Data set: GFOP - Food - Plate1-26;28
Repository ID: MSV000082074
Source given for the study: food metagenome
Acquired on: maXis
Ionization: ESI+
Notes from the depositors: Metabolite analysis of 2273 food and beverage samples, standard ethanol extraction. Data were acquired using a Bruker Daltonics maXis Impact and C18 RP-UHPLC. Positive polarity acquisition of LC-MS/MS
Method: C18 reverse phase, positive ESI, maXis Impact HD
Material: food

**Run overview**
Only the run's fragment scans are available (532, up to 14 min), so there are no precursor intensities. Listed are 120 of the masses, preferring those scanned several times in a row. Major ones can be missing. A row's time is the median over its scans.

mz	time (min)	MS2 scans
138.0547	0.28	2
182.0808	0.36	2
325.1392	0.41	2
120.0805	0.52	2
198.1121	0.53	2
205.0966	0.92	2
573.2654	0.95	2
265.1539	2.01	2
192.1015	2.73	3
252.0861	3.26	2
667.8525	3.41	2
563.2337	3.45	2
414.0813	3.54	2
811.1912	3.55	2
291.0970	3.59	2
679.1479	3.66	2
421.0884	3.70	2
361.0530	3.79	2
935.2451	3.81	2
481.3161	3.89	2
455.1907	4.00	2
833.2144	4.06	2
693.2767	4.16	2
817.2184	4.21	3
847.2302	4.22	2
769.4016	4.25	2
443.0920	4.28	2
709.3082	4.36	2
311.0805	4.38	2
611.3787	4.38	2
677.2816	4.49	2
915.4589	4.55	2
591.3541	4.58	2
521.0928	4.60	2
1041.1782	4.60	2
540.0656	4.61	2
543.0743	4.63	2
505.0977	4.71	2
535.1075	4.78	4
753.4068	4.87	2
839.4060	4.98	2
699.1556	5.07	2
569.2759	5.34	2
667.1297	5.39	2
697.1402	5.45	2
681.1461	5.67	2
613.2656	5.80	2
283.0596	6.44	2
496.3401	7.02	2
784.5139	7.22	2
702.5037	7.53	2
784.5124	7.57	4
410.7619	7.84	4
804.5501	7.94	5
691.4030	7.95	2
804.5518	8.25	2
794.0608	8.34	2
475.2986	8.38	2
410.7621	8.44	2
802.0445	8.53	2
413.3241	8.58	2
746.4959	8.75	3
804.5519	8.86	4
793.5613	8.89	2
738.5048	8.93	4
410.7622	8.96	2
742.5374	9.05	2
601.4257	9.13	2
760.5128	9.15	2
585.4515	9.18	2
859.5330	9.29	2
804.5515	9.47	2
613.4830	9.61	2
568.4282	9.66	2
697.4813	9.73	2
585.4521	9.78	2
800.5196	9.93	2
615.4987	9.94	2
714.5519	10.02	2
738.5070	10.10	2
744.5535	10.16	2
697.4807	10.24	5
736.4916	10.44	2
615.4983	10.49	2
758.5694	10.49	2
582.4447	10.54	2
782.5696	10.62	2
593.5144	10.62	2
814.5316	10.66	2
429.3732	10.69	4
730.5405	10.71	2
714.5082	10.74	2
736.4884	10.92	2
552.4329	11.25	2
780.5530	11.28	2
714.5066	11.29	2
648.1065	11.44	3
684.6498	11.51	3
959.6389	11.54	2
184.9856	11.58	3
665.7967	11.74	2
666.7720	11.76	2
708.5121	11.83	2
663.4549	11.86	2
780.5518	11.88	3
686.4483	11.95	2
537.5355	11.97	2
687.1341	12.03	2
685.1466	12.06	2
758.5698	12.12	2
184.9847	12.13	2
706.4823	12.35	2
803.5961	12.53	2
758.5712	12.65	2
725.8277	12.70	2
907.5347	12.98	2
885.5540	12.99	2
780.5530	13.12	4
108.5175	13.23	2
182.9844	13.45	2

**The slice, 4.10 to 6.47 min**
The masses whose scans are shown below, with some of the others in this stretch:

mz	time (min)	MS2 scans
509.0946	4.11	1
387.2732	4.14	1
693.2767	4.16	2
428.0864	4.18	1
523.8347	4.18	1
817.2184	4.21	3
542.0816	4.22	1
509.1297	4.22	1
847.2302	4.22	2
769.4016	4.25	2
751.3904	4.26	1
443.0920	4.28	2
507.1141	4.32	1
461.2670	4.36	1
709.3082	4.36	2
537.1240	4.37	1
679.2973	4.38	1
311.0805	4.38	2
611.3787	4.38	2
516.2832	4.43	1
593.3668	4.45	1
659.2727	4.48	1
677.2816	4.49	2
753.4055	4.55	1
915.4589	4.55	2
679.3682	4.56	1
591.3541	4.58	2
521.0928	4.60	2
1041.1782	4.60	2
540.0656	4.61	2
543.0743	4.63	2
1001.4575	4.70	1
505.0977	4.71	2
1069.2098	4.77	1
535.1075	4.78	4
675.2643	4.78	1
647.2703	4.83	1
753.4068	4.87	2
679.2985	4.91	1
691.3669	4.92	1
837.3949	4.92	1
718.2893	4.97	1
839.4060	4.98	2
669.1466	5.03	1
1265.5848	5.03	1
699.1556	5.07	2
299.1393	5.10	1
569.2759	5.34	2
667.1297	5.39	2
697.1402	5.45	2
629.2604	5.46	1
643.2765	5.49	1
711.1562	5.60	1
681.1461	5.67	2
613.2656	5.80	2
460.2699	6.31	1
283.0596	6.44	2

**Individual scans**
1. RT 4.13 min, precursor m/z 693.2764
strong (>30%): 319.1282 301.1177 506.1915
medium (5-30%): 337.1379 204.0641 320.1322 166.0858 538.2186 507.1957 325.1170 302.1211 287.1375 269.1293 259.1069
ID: Ion formula probably C35H41N4O11+. Confidence 0.74.
Possible structures for C35H40N4O11 [M+H]+ (probability): COC(=O)C1C(=O)c2c([nH]c(Cc3[nH]c(C=O)c(C)c3CCO)c2C)C1c1[nH]c(C=C2NC(=O)C(C(O)CO)=C2CO)c(C)c1CCC(=O)O (in silico): 0.11; not listed: 0.89
Peak formulas, by exact mass: 337.1379 C16H21N2O6+; 325.1170 C18H17N2O4+; 319.1282 C16H19N2O5+; 301.1177 C16H17N2O4+; 287.1375 C16H19N2O3+; 269.1293 C16H17N2O2+; 259.1069 C14H15N2O3+; 204.0641 C11H10NO3+; 166.0858 C9H12NO2+

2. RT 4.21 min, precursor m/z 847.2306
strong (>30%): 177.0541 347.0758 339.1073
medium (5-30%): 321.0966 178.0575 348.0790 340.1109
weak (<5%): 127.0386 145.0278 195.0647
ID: The ion is C39H43O21+. Confidence 0.99. Likely class: Flavonoids.
Peak formulas, by exact mass: 347.0758 C17H15O8+; 339.1073 C16H19O8+; 321.0966 C16H17O7+; 177.0541 C10H9O3+

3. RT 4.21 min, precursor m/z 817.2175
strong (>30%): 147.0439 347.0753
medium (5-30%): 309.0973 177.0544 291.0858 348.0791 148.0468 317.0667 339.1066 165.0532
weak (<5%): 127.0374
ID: The ion is C38H41O20+. Confidence 0.99. Likely class: Flavonoids.
Peak formulas, by exact mass: 347.0753 C17H15O8+; 339.1066 C16H19O8+; 317.0667 C16H13O7+; 309.0973 C15H17O7+; 291.0858 C15H15O6+; 177.0544 C10H9O3+; 165.0532 C9H9O3+; 147.0439 C9H7O2+; 127.0374 C6H7O3+

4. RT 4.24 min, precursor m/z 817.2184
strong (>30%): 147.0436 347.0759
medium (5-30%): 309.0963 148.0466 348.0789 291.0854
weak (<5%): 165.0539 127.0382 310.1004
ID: The ion is C38H41O20+. Confidence 0.99. Likely class: Flavonoids.
Peak formulas, by exact mass: 347.0759 C17H15O8+; 309.0963 C15H17O7+; 291.0854 C15H15O6+; 165.0539 C9H9O3+; 147.0436 C9H7O2+; 127.0382 C6H7O3+

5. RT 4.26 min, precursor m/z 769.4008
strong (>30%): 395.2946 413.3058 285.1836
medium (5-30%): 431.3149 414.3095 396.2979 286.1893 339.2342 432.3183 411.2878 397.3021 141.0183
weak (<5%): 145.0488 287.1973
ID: The ion is C39H61O15+. Confidence 0.95. Likely class: Steroids and steroid derivatives.
Peak formulas, by exact mass: 431.3149 C27H43O4+; 413.3058 C27H41O3+; 411.2878 C27H39O3+; 395.2946 C27H39O2+; 339.2342 C16H35O7+; 285.1836 C19H25O2+; 145.0488 C6H9O4+; 141.0183 C6H5O4+

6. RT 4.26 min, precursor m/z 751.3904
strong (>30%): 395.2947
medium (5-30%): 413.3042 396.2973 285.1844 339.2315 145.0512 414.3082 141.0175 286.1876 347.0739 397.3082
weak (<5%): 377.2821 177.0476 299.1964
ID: Ion formula probably C39H59O14+. Confidence 0.65.
Peak formulas, by exact mass: 413.3042 C27H41O3+; 397.3082 C27H41O2+; 395.2947 C27H39O2+; 377.2821 C27H37O+; 347.0739 C17H15O8+; 339.2315 C23H31O2+; 285.1844 C19H25O2+; 141.0175 C6H5O4+

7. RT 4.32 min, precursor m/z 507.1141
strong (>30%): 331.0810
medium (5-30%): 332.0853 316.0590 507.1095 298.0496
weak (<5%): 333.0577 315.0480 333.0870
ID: Likely formula C23H22O13 ([M+H]+, ion C23H23O13+). Confidence 0.93. Likely class: Flavonoids.
Possible structures for C23H22O13 [M+H]+ (probability): 7-GlcA tricin, COc1cc(-c2cc(=O)c3c(O)cc(OC4OC(C(=O)O)C(O)C(O)C4O)cc3o2)cc(OC)c1O: 0.13; not listed: 0.87
Peak formulas, by exact mass: 507.1095 C23H23O13+ precursor; 333.0577 C16H13O8+; 331.0810 C17H15O7+; 316.0590 C16H12O7+•; 315.0480 C16H11O7+

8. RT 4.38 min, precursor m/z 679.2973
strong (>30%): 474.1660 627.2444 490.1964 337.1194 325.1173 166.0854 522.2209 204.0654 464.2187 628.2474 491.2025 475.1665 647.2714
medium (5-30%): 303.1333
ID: Likely formula C35H42N4O10 ([M+H]+, ion C35H43N4O10+). Confidence 0.84. Likely class: Tetrapyrroles and derivatives.
Possible structures for C35H42N4O10 [M+H]+ (probability): Hv-NCC-1, COC(=O)C1C(=O)c2c([nH]c(Cc3[nH]c(C=O)c(C)c3CCO)c2C)C1c1[nH]c(CC2NC(=O)C(C(O)CO)=C2C)c(C)c1CCC(=O)O: 0.50; not listed: 0.50
Peak formulas, by exact mass: 647.2714 C34H39N4O9+ (loss of CH4O); 627.2444 C34H35N4O8+; 522.2209 C28H32N3O7+; 474.1660 C26H24N3O6+; 325.1173 C18H17N2O4+; 303.1333 C16H19N2O4+; 204.0654 C11H10NO3+; 166.0854 C9H12NO2+

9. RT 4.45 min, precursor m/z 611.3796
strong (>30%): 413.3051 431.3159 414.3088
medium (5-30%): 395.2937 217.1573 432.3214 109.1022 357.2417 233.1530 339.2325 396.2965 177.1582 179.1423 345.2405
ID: Ion formula probably C33H55O10+. Confidence 0.60. Likely class: Steroids and steroid derivatives.
Peak formulas, by exact mass: 431.3159 C27H43O4+; 413.3051 C27H41O3+; 357.2417 C23H33O3+; 345.2405 C22H33O3+; 233.1530 C15H21O2+; 217.1573 C15H21O+; 179.1423 C12H19O+

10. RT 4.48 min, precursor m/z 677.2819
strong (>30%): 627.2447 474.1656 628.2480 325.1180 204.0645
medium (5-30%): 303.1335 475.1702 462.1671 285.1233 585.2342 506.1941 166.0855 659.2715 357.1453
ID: Likely formula C35H40N4O10 ([M+H]+, ion C35H41N4O10+). Confidence 0.99. Likely class: Tetrapyrroles and derivatives.
Possible structures for C35H40N4O10 [M+H]+ (probability): Ep-PxB-3, COC(=O)C1C(=O)c2c([nH]c(Cc3[nH]c(C=O)c(C)c3CCO)c2C)C1c1[nH]c(C=C2NC(=O)C(C(O)CO)=C2C)c(C)c1CCC(=O)O (in silico): 0.11; not listed: 0.89
Peak formulas, by exact mass: 659.2715 C35H39N4O9+ (loss of H2O); 627.2447 C34H35N4O8+; 585.2342 C32H33N4O7+ (loss of C3H8O3); 474.1656 C26H24N3O6+; 462.1671 C25H24N3O6+; 325.1180 C18H17N2O4+; 303.1335 C16H19N2O4+; 285.1233 C16H17N2O3+; 204.0645 C11H10NO3+; 166.0855 C9H12NO2+

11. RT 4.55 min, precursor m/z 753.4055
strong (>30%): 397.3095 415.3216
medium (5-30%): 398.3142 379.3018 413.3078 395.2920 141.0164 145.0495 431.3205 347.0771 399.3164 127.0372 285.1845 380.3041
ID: The ion is C39H61O14+. Confidence 0.96. Likely class: Steroids and steroid derivatives.
Peak formulas, by exact mass: 415.3216 C27H43O3+; 397.3095 C27H41O2+; 395.2920 C27H39O2+; 379.3018 C20H43O6+; 347.0771 C17H15O8+; 285.1845 C19H25O2+; 145.0495 C6H9O4+

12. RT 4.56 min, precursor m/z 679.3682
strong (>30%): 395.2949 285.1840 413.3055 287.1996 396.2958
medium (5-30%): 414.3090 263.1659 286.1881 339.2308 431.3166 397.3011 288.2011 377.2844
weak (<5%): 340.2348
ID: Ion formula probably C36H55O12+. Confidence 0.72.
Peak formulas, by exact mass: 431.3166 C27H43O4+; 413.3055 C27H41O3+; 395.2949 C27H39O2+; 377.2844 C27H37O+; 339.2308 C23H31O2+; 287.1996 C19H27O2+; 285.1840 C19H25O2+

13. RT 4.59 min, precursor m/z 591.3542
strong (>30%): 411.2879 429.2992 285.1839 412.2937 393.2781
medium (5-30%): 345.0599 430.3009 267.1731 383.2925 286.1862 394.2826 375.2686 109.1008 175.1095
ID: The ion is C33H51O9+. Confidence 0.98. Likely class: Steroids and steroid derivatives.
Peak formulas, by exact mass: 429.2992 C27H41O4+; 411.2879 C27H39O3+; 393.2781 C27H37O2+; 383.2925 C26H39O2+; 285.1839 C19H25O2+; 267.1731 C19H23O+; 109.1008 C8H13+

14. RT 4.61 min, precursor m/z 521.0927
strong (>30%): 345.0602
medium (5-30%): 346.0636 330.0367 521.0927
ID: [M+H]+ of C23H20O14; a weak lead is COc1c(-c2ccc(OC3OC(C(=O)O)C(O)C(O)C3O)c(O)c2)oc2cc3c(c(O)c2c1=O)OCO3 or something close to it. Confidence 0.51. Likely class: Flavonoids.
Possible structures for C23H20O14 [M+H]+ (probability): COc1c(-c2ccc(OC3OC(C(=O)O)C(O)C(O)C3O)c(O)c2)oc2cc3c(c(O)c2c1=O)OCO3: 0.24; not listed: 0.76
Peak formulas, by exact mass: 521.0927 C23H21O14+ precursor; 345.0602 C17H13O8+; 330.0367 C16H10O8+•

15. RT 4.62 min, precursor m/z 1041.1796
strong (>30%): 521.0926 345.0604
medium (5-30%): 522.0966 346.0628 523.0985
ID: Comes out with scan 14, and together they fit one molecule, C23H20O14, as [M+H]+ there and [2M+H]+ here. So this ion is probably C46H41O28+.

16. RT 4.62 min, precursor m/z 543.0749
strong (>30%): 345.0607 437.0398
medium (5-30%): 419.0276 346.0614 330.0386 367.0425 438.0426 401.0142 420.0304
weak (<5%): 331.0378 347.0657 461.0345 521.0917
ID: Appears at about the same time as scan 14, and together they fit one molecule, C23H20O14, as [M+H]+ there and [M+Na]+ here. [M+Na]+ of C23H20O14; a weak lead is COc1c(-c2ccc(OC3OC(C(=O)O)C(O)C(O)C3O)c(O)c2)oc2cc3c(c(O)c2c1=O)OCO3 or something close to it.

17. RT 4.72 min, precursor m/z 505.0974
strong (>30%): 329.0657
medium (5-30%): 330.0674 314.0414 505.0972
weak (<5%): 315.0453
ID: Likely formula C23H20O13 ([M+H]+, ion C23H21O13+). Confidence 1.00.
Peak formulas, by exact mass: 505.0972 C23H21O13+ precursor; 329.0657 C17H13O7+; 314.0414 C16H10O7+•

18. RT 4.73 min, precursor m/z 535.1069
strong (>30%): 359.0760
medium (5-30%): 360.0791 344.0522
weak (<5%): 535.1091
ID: Likely formula C24H22O14 ([M+H]+, ion C24H23O14+). Confidence 0.99. Likely class: Flavonoids.
Possible structures for C24H22O14 [M+H]+ (probability): COc1cc(-c2oc3cc4c(c(O)c3c(=O)c2OC)OCO4)ccc1OC1OC(C(=O)O)C(O)C(O)C1O: 0.13; not listed: 0.87
Peak formulas, by exact mass: 535.1091 C24H23O14+ precursor; 359.0760 C18H15O8+; 344.0522 C17H12O8+•

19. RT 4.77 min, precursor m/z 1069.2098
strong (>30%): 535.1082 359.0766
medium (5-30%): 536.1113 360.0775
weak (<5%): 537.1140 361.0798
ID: Comes out with scan 18, and the two masses fit one molecule, C24H22O14, as [M+H]+ there and [2M+H]+ here. So this ion is probably C48H45O28+.

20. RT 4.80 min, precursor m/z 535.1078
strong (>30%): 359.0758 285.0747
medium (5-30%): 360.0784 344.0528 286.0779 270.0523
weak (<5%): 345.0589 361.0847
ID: Likely formula C24H22O14 ([M+H]+, ion C24H23O14+). Confidence 0.95. Likely class: Flavonoids.
Possible structures for C24H22O14 [M+H]+ (probability): COc1cc(-c2oc3cc4c(c(O)c3c(=O)c2OC)OCO4)ccc1OC1OC(C(=O)O)C(O)C(O)C1O: 0.13; not listed: 0.87
Peak formulas, by exact mass: 359.0758 C18H15O8+; 344.0528 C17H12O8+•; 285.0747 C16H13O5+

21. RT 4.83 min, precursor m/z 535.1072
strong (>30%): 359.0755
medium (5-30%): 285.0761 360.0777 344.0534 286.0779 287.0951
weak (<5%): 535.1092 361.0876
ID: Likely formula C24H22O14 ([M+H]+, ion C24H23O14+). Confidence 0.96. Likely class: Flavonoids.
Possible structures for C24H22O14 [M+H]+ (probability): COc1cc(-c2oc3cc4c(c(O)c3c(=O)c2OC)OCO4)ccc1OC1OC(C(=O)O)C(O)C(O)C1O: 0.13; not listed: 0.87
Peak formulas, by exact mass: 535.1092 C24H23O14+ precursor; 359.0755 C18H15O8+; 344.0534 C17H12O8+•; 285.0761 C16H13O5+

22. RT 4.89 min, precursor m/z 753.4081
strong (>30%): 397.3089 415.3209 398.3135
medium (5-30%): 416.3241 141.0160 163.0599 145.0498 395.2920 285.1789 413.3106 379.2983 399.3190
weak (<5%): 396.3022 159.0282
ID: The ion is C39H61O14+. Confidence 0.96. Likely class: Steroids and steroid derivatives.
Peak formulas, by exact mass: 415.3209 C27H43O3+; 397.3089 C27H41O2+; 395.2920 C27H39O2+; 379.2983 C27H39O+; 163.0599 C6H11O5+; 145.0498 C6H9O4+

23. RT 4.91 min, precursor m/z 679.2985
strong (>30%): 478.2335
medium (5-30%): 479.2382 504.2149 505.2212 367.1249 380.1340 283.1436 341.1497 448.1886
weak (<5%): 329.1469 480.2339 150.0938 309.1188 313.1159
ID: Ion formula probably C35H43N4O10+. This spectrum alone may not be enough to confirm it. Confidence 0.62.
Possible structures for C35H42N4O10 [M+H]+ (probability): Hv-NCC-1, COC(=O)C1C(=O)c2c([nH]c(Cc3[nH]c(C=O)c(C)c3CCO)c2C)C1c1[nH]c(CC2NC(=O)C(C(O)CO)=C2C)c(C)c1CCC(=O)O: 0.30; not listed: 0.70
Peak formulas, by exact mass: 380.1340 C18H22NO8+; 367.1249 C15H19N4O7+; 341.1497 C19H21N2O4+; 283.1436 C17H19N2O2+

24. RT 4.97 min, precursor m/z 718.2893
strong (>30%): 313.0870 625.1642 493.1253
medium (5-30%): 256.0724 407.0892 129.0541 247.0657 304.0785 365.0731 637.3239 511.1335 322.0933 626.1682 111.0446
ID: Low-mass fragments fit 111.0446 C6H7O2+. Formula: undetermined. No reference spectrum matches.

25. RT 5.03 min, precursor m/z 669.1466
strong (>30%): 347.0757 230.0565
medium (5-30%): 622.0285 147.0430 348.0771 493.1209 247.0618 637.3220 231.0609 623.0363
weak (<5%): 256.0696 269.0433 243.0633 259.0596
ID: Ion formula probably C32H29O16+. Confidence 0.73.
Peak formulas, by exact mass: 347.0757 C17H15O8+; 269.0433 C15H9O5+; 259.0596 C14H11O5+; 243.0633 C14H11O4+; 230.0565 C13H10O4+•; 147.0430 C9H7O2+

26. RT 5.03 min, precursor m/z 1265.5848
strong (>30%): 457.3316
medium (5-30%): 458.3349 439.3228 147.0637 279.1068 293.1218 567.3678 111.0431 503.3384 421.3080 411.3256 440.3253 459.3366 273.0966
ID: [M+H]+ of C59H92O29; a weak lead is CC1OC(OC(=O)C23CCC(C)(C)CC2C2=CCC4C5(C)CC(O)C(OC6OC(C(=O)O)C(O)C(OC7OCC(O)C(O)C7O)C6O)C(C)(C(=O)O)C5CCC4(C)C2(C)CC3)C(OC2OC(C)C(OC3OC(CO)C(O)C(O)C3O)C(O)C2O)C(O)C1O or something close to it. Confidence 0.52.
Peak formulas, by exact mass: 503.3384 C30H47O6+; 457.3316 C29H45O4+; 439.3228 C22H47O8+; 421.3080 C29H41O2+; 411.3256 C28H43O2+; 293.1218 C12H21O8+; 279.1068 C11H19O8+; 273.0966 C12H17O7+; 147.0637 C6H11O4+; 111.0431 C6H7O2+

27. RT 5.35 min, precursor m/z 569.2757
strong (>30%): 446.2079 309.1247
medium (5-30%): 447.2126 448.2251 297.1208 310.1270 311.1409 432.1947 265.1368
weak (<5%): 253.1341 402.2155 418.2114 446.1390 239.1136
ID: Likely formula C33H36N4O5 ([M+H]+, ion C33H37N4O5+). Confidence 0.94.
Peak formulas, by exact mass: 448.2251 C31H30NO2+; 432.1947 C30H26NO2+; 418.2114 C25H28N3O3+; 402.2155 C25H28N3O2+; 311.1409 C23H19O+; 297.1208 C17H17N2O3+; 253.1341 C16H17N2O+

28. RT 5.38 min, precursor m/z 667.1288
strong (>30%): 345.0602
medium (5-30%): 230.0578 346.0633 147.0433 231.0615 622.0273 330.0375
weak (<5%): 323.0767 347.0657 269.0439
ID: Ion formula probably C32H27O16+. Confidence 0.67.
Peak formulas, by exact mass: 345.0602 C17H13O8+; 323.0767 C15H15O8+; 230.0578 C13H10O4+•; 147.0433 C9H7O2+

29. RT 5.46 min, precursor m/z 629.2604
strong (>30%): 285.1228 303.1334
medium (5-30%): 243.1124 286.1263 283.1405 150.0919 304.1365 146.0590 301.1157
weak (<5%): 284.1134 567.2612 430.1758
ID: Likely formula C34H36N4O8 ([M+H]+, ion C34H37N4O8+). Confidence 0.75.
Peak formulas, by exact mass: 567.2612 C33H35N4O5+ (loss of CH2O3); 303.1334 C16H19N2O4+; 301.1157 C16H17N2O4+; 285.1228 C16H17N2O3+; 284.1134 C13H18NO6+; 243.1124 C14H15N2O2+; 150.0919 C9H12NO+; 146.0590 C9H8NO+

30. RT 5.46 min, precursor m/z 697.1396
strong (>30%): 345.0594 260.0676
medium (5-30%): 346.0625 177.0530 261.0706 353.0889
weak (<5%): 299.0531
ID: The ion is C33H29O17+. Confidence 0.94.
Peak formulas, by exact mass: 345.0594 C17H13O8+; 260.0676 C14H12O5+•; 177.0530 C10H9O3+

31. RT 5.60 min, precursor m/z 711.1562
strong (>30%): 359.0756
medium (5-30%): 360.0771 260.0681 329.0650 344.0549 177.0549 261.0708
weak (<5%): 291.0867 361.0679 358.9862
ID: Ion formula probably C34H31O17+. Confidence 0.58.
Peak formulas, by exact mass: 359.0756 C18H15O8+; 329.0650 C17H13O7+; 260.0681 C14H12O5+•; 177.0549 C10H9O3+

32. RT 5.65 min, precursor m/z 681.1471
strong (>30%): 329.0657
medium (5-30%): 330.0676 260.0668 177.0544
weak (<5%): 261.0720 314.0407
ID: Ion formula probably C33H29O16+. Confidence 0.74.
Peak formulas, by exact mass: 329.0657 C17H13O7+; 260.0668 C14H12O5+•; 177.0544 C10H9O3+

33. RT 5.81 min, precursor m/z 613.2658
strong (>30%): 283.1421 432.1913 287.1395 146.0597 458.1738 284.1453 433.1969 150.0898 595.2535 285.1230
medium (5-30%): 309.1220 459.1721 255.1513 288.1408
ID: Likely formula C34H36N4O7 ([M+H]+, ion C34H37N4O7+). Confidence 0.95. Likely class: Tetrapyrroles and derivatives.
Possible structures for C34H36N4O7 [M+H]+ (probability): C=CC1=C(C)C(=Cc2[nH]c(C3c4[nH]c(Cc5[nH]c(C=O)c(C)c5CC)c(C)c4C(=O)C3C(=O)O)c(CCC(=O)O)c2C)NC1=O (in silico): 0.11; not listed: 0.89
Peak formulas, by exact mass: 595.2535 C34H35N4O6+ (loss of H2O); 458.1738 C31H24NO3+; 309.1220 C18H17N2O3+; 287.1395 C16H19N2O3+; 285.1230 C16H17N2O3+; 283.1421 C17H19N2O2+; 146.0597 C9H8NO+

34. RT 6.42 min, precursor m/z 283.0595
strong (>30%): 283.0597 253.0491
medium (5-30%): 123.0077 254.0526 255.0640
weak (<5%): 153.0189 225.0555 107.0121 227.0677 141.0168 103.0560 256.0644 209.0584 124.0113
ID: [M+H]+ of C16H10O5; a weak lead is Cochliophilin A, O=c1cc(-c2ccccc2)oc2cc3c(c(O)c12)OCO3 or something close to it. Confidence 0.50. Likely class: Flavonoids.
Possible structures for C16H10O5 [M+H]+ (probability): Cochliophilin A, O=c1cc(-c2ccccc2)oc2cc3c(c(O)c12)OCO3: 0.23; not listed: 0.77
Peak formulas, by exact mass: 283.0597 C16H11O5+ precursor; 255.0640 C15H11O4+ (loss of CO); 253.0491 C15H9O4+ (loss of CH2O); 225.0555 C14H9O3+ (loss of C2H2O2); 209.0584 C14H9O2+ (loss of C2H2O3); 153.0189 C7H5O4+; 141.0168 C6H5O4+

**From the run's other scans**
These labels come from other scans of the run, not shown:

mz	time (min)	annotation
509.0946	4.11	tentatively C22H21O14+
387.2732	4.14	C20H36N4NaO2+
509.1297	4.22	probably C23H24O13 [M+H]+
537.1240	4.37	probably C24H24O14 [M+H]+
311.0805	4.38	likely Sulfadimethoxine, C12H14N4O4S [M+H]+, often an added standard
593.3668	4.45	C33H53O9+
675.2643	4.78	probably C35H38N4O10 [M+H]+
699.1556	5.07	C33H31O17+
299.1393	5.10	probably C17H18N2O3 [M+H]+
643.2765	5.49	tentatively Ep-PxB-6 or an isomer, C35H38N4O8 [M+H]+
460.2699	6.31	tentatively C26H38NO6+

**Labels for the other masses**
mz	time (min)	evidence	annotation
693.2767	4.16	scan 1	tentatively C35H41N4O11+
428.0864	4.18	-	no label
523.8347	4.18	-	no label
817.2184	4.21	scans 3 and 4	C38H41O20+
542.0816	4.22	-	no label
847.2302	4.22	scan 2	C39H43O21+
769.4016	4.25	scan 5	C39H61O15+
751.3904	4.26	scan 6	tentatively C39H59O14+
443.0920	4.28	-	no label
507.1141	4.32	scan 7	probably C23H22O13 [M+H]+
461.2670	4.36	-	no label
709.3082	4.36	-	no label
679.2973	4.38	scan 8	probably C35H42N4O10 [M+H]+
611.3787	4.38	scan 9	tentatively C33H55O10+
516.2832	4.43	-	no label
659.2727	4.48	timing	probably [M+H-H2O]+ of the molecule that gives 677.2816 (C35H40N4O10)
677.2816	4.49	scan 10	probably C35H40N4O10 [M+H]+
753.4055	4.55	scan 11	C39H61O14+
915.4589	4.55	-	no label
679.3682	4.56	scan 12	tentatively C36H55O12+
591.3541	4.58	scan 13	C33H51O9+
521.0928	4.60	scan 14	tentatively COc1c(-c2ccc(OC3OC(C(=O)O)C(O)C(O)C3O)c(O)c2)oc2cc3c(c(O)c2c1=O)OCO3 or an isomer, C23H20O14 [M+H]+
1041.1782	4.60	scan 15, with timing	probably [2M+H]+ of the molecule that gives 521.0928 (C23H20O14)
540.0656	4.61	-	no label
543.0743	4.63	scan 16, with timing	probably [M+Na]+ of the molecule that gives 521.0928 (C23H20O14)
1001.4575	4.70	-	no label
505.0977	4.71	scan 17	probably C23H20O13 [M+H]+
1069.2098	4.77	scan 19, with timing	probably [2M+H]+ of the molecule that gives 535.1075 (C24H22O14)
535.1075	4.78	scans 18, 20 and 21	probably C24H22O14 [M+H]+
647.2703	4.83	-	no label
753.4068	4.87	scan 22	C39H61O14+
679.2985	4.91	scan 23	tentatively C35H43N4O10+
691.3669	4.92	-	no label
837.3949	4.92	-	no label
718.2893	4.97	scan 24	no label
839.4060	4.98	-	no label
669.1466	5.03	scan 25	tentatively C32H29O16+
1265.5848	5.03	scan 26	tentatively CC1OC(OC(=O)C23CCC(C)(C)CC2C2=CCC4C5(C)CC(O)C(OC6OC(C(=O)O)C(O)C(OC7OCC(O)C(O)C7O)C6O)C(C)(C(=O)O)C5CCC4(C)C2(C)CC3)C(OC2OC(C)C(OC3OC(CO)C(O)C(O)C3O)C(O)C2O)C(O)C1O or an isomer, C59H92O29 [M+H]+
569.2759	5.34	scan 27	probably C33H36N4O5 [M+H]+
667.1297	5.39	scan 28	tentatively C32H27O16+
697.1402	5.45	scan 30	C33H29O17+
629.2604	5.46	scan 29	probably C34H36N4O8 [M+H]+
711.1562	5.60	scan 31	tentatively C34H31O17+
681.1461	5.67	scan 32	tentatively C33H29O16+
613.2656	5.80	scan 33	probably C34H36N4O7 [M+H]+
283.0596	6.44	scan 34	tentatively Cochliophilin A or an isomer, C16H10O5 [M+H]+

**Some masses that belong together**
- At 4.49 min, 2 masses probably come from one molecule, C35H40N4O10: 677.2816 [M+H]+ and 659.2727 [M+H-H2O]+.
- At 4.60 min, 3 masses probably come from one molecule, tentatively COc1c(-c2ccc(OC3OC(C(=O)O)C(O)C(O)C3O)c(O)c2)oc2cc3c(c(O)c2c1=O)OCO3 or an isomer (C23H20O14): 521.0928 [M+H]+, 543.0743 [M+Na]+ and 1041.1782 [2M+H]+.
- At 4.78 min, 2 masses probably come from one molecule, C24H22O14: 535.1075 [M+H]+ and 1069.2098 [2M+H]+.